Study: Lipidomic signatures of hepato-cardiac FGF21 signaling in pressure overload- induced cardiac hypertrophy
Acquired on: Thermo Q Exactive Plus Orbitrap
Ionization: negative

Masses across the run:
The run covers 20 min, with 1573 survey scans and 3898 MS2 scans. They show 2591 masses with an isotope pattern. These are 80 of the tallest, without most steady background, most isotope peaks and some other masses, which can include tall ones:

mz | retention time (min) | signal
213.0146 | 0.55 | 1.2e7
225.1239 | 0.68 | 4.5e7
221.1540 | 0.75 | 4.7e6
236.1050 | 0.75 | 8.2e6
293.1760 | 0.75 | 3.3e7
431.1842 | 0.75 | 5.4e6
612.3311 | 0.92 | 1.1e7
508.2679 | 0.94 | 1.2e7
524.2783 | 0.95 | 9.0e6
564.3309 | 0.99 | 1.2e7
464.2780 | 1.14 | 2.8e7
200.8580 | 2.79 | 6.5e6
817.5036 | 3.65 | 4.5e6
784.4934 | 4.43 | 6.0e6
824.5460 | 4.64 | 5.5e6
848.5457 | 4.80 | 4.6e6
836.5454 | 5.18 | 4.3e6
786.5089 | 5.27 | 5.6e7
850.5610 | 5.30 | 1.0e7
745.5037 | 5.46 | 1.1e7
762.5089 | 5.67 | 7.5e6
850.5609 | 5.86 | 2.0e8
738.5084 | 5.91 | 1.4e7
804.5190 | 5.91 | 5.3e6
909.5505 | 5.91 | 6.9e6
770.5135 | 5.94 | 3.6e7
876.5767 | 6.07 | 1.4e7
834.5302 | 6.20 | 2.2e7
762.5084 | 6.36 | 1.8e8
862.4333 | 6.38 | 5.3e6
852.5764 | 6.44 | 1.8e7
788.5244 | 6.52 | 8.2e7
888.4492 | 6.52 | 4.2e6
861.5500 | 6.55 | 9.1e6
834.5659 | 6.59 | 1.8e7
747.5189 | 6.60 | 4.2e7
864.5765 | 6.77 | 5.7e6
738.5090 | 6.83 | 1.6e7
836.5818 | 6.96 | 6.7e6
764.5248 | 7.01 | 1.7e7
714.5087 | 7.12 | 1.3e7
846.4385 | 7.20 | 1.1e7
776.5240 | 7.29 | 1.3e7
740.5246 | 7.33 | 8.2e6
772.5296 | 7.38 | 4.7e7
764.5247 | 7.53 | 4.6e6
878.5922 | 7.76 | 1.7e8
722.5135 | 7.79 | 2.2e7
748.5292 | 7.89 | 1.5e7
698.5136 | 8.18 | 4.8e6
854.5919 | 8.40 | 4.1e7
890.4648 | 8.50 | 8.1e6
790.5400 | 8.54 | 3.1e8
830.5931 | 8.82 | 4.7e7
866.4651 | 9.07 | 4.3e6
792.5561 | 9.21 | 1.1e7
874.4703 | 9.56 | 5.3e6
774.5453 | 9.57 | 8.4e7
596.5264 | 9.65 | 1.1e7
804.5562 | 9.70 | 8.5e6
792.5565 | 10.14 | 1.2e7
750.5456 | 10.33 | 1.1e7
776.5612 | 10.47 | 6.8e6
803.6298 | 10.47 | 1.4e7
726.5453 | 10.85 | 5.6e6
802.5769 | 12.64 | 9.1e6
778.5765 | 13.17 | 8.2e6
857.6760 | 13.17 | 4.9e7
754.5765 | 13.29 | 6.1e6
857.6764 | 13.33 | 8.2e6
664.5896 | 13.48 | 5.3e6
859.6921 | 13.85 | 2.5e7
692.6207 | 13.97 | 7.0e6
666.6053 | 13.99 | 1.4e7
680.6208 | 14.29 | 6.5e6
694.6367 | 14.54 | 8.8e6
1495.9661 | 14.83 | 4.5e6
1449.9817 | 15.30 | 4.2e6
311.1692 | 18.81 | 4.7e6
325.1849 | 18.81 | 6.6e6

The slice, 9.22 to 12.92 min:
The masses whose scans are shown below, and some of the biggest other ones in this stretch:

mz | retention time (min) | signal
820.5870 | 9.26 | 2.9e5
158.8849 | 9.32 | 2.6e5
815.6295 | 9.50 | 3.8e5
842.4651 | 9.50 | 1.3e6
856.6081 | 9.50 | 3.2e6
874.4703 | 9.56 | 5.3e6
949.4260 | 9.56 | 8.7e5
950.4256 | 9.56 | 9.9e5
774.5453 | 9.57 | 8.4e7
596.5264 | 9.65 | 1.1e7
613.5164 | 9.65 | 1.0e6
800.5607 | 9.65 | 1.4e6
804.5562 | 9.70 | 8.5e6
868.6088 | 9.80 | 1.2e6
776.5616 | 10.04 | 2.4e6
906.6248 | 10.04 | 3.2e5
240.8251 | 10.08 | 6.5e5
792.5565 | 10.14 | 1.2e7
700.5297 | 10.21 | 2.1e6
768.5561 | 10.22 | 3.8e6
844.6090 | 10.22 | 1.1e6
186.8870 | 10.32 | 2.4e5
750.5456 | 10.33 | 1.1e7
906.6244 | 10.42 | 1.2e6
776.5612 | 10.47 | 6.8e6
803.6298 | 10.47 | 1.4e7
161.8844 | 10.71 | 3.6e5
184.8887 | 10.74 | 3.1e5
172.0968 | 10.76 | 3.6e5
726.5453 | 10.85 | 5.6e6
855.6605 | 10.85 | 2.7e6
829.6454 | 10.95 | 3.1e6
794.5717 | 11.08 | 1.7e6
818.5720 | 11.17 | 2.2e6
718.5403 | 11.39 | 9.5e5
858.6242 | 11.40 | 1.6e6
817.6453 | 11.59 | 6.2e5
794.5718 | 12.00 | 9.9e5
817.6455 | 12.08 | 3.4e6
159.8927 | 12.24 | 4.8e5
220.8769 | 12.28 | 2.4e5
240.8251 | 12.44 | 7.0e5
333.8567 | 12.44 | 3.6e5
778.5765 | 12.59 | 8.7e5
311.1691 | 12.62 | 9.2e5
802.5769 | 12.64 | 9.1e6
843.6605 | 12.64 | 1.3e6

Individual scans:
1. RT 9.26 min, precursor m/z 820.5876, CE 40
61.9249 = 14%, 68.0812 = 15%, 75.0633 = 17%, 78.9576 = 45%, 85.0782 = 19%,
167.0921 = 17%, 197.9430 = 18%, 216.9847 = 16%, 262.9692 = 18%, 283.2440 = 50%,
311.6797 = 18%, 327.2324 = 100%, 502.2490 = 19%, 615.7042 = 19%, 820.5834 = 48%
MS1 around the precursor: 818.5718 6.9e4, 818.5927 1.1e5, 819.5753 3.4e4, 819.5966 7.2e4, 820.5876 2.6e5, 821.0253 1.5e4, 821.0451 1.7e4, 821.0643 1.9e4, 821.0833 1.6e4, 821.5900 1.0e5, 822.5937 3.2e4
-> Ion formula probably C47H83NO8P-. This scan alone may not settle the call.

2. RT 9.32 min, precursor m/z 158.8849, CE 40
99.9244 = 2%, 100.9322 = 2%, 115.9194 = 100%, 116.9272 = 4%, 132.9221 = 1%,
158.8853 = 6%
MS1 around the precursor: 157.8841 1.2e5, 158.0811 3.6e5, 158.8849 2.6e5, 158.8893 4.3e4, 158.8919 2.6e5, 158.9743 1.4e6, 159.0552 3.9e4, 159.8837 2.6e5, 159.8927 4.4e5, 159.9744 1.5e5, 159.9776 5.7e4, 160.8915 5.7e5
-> Likely inorganic or metal-containing ion. The spectrum may be mixed.

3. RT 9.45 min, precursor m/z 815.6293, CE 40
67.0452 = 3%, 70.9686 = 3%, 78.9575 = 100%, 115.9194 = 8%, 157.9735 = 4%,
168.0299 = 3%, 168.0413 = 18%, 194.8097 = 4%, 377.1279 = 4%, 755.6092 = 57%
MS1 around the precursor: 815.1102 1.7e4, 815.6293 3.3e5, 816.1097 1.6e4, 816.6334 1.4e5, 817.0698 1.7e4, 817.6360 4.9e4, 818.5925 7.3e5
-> The ion is C45H88N2O8P-. Much of the strong signal is not assigned to this ion.

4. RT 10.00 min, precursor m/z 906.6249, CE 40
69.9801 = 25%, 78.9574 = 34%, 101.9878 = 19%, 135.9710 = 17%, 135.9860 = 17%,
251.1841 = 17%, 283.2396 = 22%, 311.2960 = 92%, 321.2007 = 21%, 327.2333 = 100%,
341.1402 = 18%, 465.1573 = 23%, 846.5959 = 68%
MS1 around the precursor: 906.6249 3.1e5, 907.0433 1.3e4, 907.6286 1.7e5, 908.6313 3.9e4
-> Tentatively the lipid PC 42:6 (C50H88NO8P, [M+HCOO]-). This scan alone may not settle the call.

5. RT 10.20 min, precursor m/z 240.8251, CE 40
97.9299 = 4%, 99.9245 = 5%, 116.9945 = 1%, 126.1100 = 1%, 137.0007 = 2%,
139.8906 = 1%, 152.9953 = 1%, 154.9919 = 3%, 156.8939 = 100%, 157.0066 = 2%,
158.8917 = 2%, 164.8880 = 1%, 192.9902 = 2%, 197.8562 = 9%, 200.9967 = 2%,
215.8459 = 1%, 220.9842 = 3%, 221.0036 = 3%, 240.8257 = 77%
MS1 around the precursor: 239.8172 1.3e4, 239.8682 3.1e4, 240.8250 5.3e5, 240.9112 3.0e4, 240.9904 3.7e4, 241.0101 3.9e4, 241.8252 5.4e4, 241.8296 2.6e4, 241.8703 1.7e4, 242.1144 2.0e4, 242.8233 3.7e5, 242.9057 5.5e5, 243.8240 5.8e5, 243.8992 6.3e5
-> Likely inorganic or metal-containing ion.

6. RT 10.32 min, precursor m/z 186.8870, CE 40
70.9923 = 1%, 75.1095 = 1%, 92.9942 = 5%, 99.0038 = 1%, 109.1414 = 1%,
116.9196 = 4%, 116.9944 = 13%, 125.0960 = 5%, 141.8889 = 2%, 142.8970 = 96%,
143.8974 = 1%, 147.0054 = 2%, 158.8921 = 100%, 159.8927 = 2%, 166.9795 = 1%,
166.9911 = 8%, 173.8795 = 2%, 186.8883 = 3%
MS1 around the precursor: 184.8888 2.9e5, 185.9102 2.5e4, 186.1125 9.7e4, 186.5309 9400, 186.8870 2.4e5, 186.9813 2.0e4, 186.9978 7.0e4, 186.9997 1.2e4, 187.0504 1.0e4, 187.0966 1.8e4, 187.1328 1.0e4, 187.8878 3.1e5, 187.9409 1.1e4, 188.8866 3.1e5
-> Likely inorganic or metal-containing ion.

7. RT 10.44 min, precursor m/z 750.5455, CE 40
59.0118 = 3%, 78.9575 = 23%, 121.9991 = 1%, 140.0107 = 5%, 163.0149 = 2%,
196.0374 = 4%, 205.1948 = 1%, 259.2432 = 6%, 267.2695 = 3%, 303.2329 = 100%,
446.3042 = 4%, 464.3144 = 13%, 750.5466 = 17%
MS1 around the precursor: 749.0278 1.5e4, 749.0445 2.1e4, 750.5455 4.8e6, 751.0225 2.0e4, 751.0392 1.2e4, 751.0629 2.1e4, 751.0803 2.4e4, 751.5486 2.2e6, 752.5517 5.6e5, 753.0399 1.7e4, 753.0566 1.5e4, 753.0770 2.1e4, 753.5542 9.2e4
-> Assigned product ions: 464.3144 C23H47NO6P-, 303.2329 C20H31O2-, 259.2432 C19H31-. Ion C43H77NO7P-, likely [M-H]- of C43H78NO7P; structure open.

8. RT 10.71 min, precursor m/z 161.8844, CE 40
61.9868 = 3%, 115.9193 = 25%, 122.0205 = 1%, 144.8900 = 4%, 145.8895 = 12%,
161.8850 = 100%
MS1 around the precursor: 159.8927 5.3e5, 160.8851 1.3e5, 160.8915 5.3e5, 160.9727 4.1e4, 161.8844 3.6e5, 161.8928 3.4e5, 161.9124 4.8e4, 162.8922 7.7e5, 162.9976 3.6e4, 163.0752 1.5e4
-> Likely inorganic or metal-containing ion. The spectrum may be mixed.

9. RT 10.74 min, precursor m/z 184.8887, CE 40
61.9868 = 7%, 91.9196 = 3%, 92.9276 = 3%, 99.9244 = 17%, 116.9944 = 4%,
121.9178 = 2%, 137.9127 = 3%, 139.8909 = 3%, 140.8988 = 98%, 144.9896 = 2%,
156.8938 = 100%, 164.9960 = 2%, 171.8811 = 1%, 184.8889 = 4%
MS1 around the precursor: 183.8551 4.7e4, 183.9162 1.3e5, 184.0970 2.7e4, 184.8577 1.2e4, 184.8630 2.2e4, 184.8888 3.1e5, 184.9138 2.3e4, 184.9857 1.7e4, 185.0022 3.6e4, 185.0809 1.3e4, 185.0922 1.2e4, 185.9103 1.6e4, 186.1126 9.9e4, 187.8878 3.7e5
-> Likely inorganic or metal-containing ion.

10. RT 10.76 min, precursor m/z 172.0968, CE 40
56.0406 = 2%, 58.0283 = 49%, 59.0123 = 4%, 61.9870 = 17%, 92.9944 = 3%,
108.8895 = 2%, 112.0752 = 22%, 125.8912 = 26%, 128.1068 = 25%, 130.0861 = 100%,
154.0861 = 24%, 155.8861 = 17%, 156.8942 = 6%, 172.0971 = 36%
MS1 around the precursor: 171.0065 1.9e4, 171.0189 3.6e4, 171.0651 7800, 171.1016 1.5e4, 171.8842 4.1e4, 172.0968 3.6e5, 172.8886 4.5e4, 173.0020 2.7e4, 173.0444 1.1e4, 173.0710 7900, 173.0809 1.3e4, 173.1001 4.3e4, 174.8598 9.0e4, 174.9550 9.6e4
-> Ion formula probably C8H14NO3-.

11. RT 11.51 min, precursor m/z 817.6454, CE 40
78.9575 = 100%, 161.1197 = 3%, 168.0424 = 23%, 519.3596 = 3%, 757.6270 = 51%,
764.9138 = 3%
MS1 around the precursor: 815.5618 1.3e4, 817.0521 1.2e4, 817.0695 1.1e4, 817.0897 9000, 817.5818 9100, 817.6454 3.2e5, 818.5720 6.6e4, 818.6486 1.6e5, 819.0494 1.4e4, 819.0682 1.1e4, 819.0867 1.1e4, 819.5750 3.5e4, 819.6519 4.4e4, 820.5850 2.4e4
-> The ion is C45H90N2O8P-. Much of the strong signal is not assigned to this ion.

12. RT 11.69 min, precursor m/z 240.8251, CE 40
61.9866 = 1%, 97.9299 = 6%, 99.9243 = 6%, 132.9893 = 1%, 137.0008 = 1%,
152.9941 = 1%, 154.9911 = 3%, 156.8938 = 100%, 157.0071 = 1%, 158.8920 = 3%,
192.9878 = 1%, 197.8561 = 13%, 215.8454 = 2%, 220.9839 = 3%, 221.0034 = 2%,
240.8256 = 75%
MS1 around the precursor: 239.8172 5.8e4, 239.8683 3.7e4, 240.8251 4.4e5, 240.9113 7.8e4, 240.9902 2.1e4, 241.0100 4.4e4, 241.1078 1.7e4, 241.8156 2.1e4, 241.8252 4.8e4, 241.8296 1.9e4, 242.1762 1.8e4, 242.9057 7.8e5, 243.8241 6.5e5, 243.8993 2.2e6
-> Likely inorganic or metal-containing ion.

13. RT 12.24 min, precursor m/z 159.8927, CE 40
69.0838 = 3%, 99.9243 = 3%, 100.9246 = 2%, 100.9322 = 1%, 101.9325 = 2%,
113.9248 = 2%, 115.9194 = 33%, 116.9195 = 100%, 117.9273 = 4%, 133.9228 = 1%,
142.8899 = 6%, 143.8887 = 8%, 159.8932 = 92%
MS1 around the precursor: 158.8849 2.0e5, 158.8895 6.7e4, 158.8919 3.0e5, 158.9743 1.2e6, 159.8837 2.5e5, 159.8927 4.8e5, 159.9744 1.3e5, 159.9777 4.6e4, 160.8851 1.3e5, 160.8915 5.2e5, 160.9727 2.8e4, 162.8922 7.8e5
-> Likely inorganic or metal-containing ion.

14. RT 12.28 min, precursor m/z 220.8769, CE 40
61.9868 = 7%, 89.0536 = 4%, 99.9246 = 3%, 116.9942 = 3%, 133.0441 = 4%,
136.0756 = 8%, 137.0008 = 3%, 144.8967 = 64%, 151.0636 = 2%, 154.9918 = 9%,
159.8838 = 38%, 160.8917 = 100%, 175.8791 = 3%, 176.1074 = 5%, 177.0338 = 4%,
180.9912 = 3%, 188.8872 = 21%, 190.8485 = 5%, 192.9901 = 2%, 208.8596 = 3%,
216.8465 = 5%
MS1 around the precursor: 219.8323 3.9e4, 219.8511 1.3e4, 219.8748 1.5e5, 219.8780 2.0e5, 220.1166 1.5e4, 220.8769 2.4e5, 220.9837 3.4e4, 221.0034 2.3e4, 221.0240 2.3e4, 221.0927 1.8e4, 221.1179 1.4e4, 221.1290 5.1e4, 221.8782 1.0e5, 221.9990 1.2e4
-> Likely inorganic or metal-containing ion.

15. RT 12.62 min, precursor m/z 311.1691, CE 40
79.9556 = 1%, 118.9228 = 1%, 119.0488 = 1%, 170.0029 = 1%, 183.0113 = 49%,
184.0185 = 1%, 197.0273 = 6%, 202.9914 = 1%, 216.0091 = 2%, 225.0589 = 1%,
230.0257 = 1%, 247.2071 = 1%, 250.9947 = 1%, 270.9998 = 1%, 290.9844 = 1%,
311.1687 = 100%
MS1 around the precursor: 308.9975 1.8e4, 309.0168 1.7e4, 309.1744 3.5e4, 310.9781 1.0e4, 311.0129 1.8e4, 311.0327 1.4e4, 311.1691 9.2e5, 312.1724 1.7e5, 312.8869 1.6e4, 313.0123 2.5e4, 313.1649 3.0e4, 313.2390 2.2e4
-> Ion formula probably C17H27O3S-. The call may need more than this one scan.
Ranked candidates for C17H28O3S [M-H]-: 4-undecan-3-ylbenzenesulfonic acid, CCCCCCCCC(CC)c1ccc(S(=O)(=O)O)cc1: 0.09 | 4-undecan-6-ylbenzenesulfonic acid, CCCCCC(CCCCC)c1ccc(S(=O)(=O)O)cc1: 0.08 | C11-LAS, CCCCCCC(CCCC)c1ccc(S(=O)(=O)O)cc1: 0.05 | 4-undecan-2-ylbenzenesulfonic acid, CCCCCCCCCC(C)c1ccc(S(=O)(=O)O)cc1: 0.05 | something else: 0.73

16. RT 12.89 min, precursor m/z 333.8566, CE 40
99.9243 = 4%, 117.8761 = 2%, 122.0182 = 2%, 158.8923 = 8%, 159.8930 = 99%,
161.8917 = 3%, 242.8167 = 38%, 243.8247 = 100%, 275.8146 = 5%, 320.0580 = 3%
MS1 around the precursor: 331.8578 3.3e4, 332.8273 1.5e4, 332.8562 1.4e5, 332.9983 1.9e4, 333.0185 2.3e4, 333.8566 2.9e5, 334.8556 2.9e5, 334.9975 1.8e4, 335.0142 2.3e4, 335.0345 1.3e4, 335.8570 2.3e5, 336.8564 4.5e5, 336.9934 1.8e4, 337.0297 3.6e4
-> Likely inorganic or metal-containing ion.

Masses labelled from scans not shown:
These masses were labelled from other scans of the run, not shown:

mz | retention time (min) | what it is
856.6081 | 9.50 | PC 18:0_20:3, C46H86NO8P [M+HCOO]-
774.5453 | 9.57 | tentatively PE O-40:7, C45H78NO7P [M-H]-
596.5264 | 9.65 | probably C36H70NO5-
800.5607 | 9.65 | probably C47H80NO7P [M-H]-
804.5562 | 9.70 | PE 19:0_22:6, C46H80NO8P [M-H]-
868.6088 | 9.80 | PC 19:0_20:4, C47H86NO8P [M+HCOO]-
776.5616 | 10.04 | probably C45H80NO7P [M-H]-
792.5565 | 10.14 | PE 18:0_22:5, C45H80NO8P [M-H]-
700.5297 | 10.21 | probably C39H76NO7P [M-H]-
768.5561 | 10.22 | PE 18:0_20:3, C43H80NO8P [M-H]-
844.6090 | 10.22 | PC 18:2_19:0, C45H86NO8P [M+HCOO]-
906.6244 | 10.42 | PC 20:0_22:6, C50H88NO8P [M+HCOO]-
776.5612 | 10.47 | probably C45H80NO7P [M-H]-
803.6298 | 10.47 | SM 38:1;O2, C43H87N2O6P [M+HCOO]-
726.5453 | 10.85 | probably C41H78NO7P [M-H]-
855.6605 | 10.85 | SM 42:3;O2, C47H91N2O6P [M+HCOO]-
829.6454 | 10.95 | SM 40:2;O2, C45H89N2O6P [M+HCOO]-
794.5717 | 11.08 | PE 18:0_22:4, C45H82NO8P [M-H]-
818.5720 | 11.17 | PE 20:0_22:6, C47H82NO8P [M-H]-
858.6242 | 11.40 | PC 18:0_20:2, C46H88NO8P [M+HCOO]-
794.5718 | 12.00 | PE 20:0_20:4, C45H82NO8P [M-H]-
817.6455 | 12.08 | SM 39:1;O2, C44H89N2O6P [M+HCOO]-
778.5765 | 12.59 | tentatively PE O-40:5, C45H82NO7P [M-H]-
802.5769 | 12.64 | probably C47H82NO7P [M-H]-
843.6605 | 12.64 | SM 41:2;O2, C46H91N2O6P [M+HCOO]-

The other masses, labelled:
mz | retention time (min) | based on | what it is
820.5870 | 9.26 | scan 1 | tentatively C47H83NO8P-
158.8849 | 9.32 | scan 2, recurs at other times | probably an inorganic or metal-containing ion (perhaps background, or a peak's tail)
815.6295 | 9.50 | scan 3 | probably C45H88N2O8P- (the spectrum may be mixed)
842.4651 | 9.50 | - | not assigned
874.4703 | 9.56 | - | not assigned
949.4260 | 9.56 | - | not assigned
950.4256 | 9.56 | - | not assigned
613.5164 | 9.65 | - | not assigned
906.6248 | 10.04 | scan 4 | tentatively PC 42:6, C50H88NO8P [M+HCOO]-
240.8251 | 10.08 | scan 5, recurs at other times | probably an inorganic or metal-containing ion (perhaps background, or a peak's tail)
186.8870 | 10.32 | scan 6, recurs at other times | probably an inorganic or metal-containing ion (perhaps background, or a peak's tail)
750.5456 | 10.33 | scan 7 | probably C43H78NO7P [M-H]-
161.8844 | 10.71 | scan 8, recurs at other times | probably an inorganic or metal-containing ion (perhaps background, or a peak's tail)
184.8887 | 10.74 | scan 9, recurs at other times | probably an inorganic or metal-containing ion (perhaps background, or a peak's tail)
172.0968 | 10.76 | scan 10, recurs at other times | tentatively C8H14NO3- (perhaps background, or a peak's tail)
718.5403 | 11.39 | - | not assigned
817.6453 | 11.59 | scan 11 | probably C45H90N2O8P- (the spectrum may be mixed)
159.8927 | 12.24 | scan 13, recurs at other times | probably an inorganic or metal-containing ion (perhaps background, or a peak's tail)
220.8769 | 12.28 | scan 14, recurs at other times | probably an inorganic or metal-containing ion (perhaps background, or a peak's tail)
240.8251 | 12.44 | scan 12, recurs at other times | probably an inorganic or metal-containing ion (perhaps background, or a peak's tail)
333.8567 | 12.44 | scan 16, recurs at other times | probably an inorganic or metal-containing ion (perhaps background, or a peak's tail)
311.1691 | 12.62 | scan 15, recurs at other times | tentatively C17H27O3S- (perhaps background, or a peak's tail)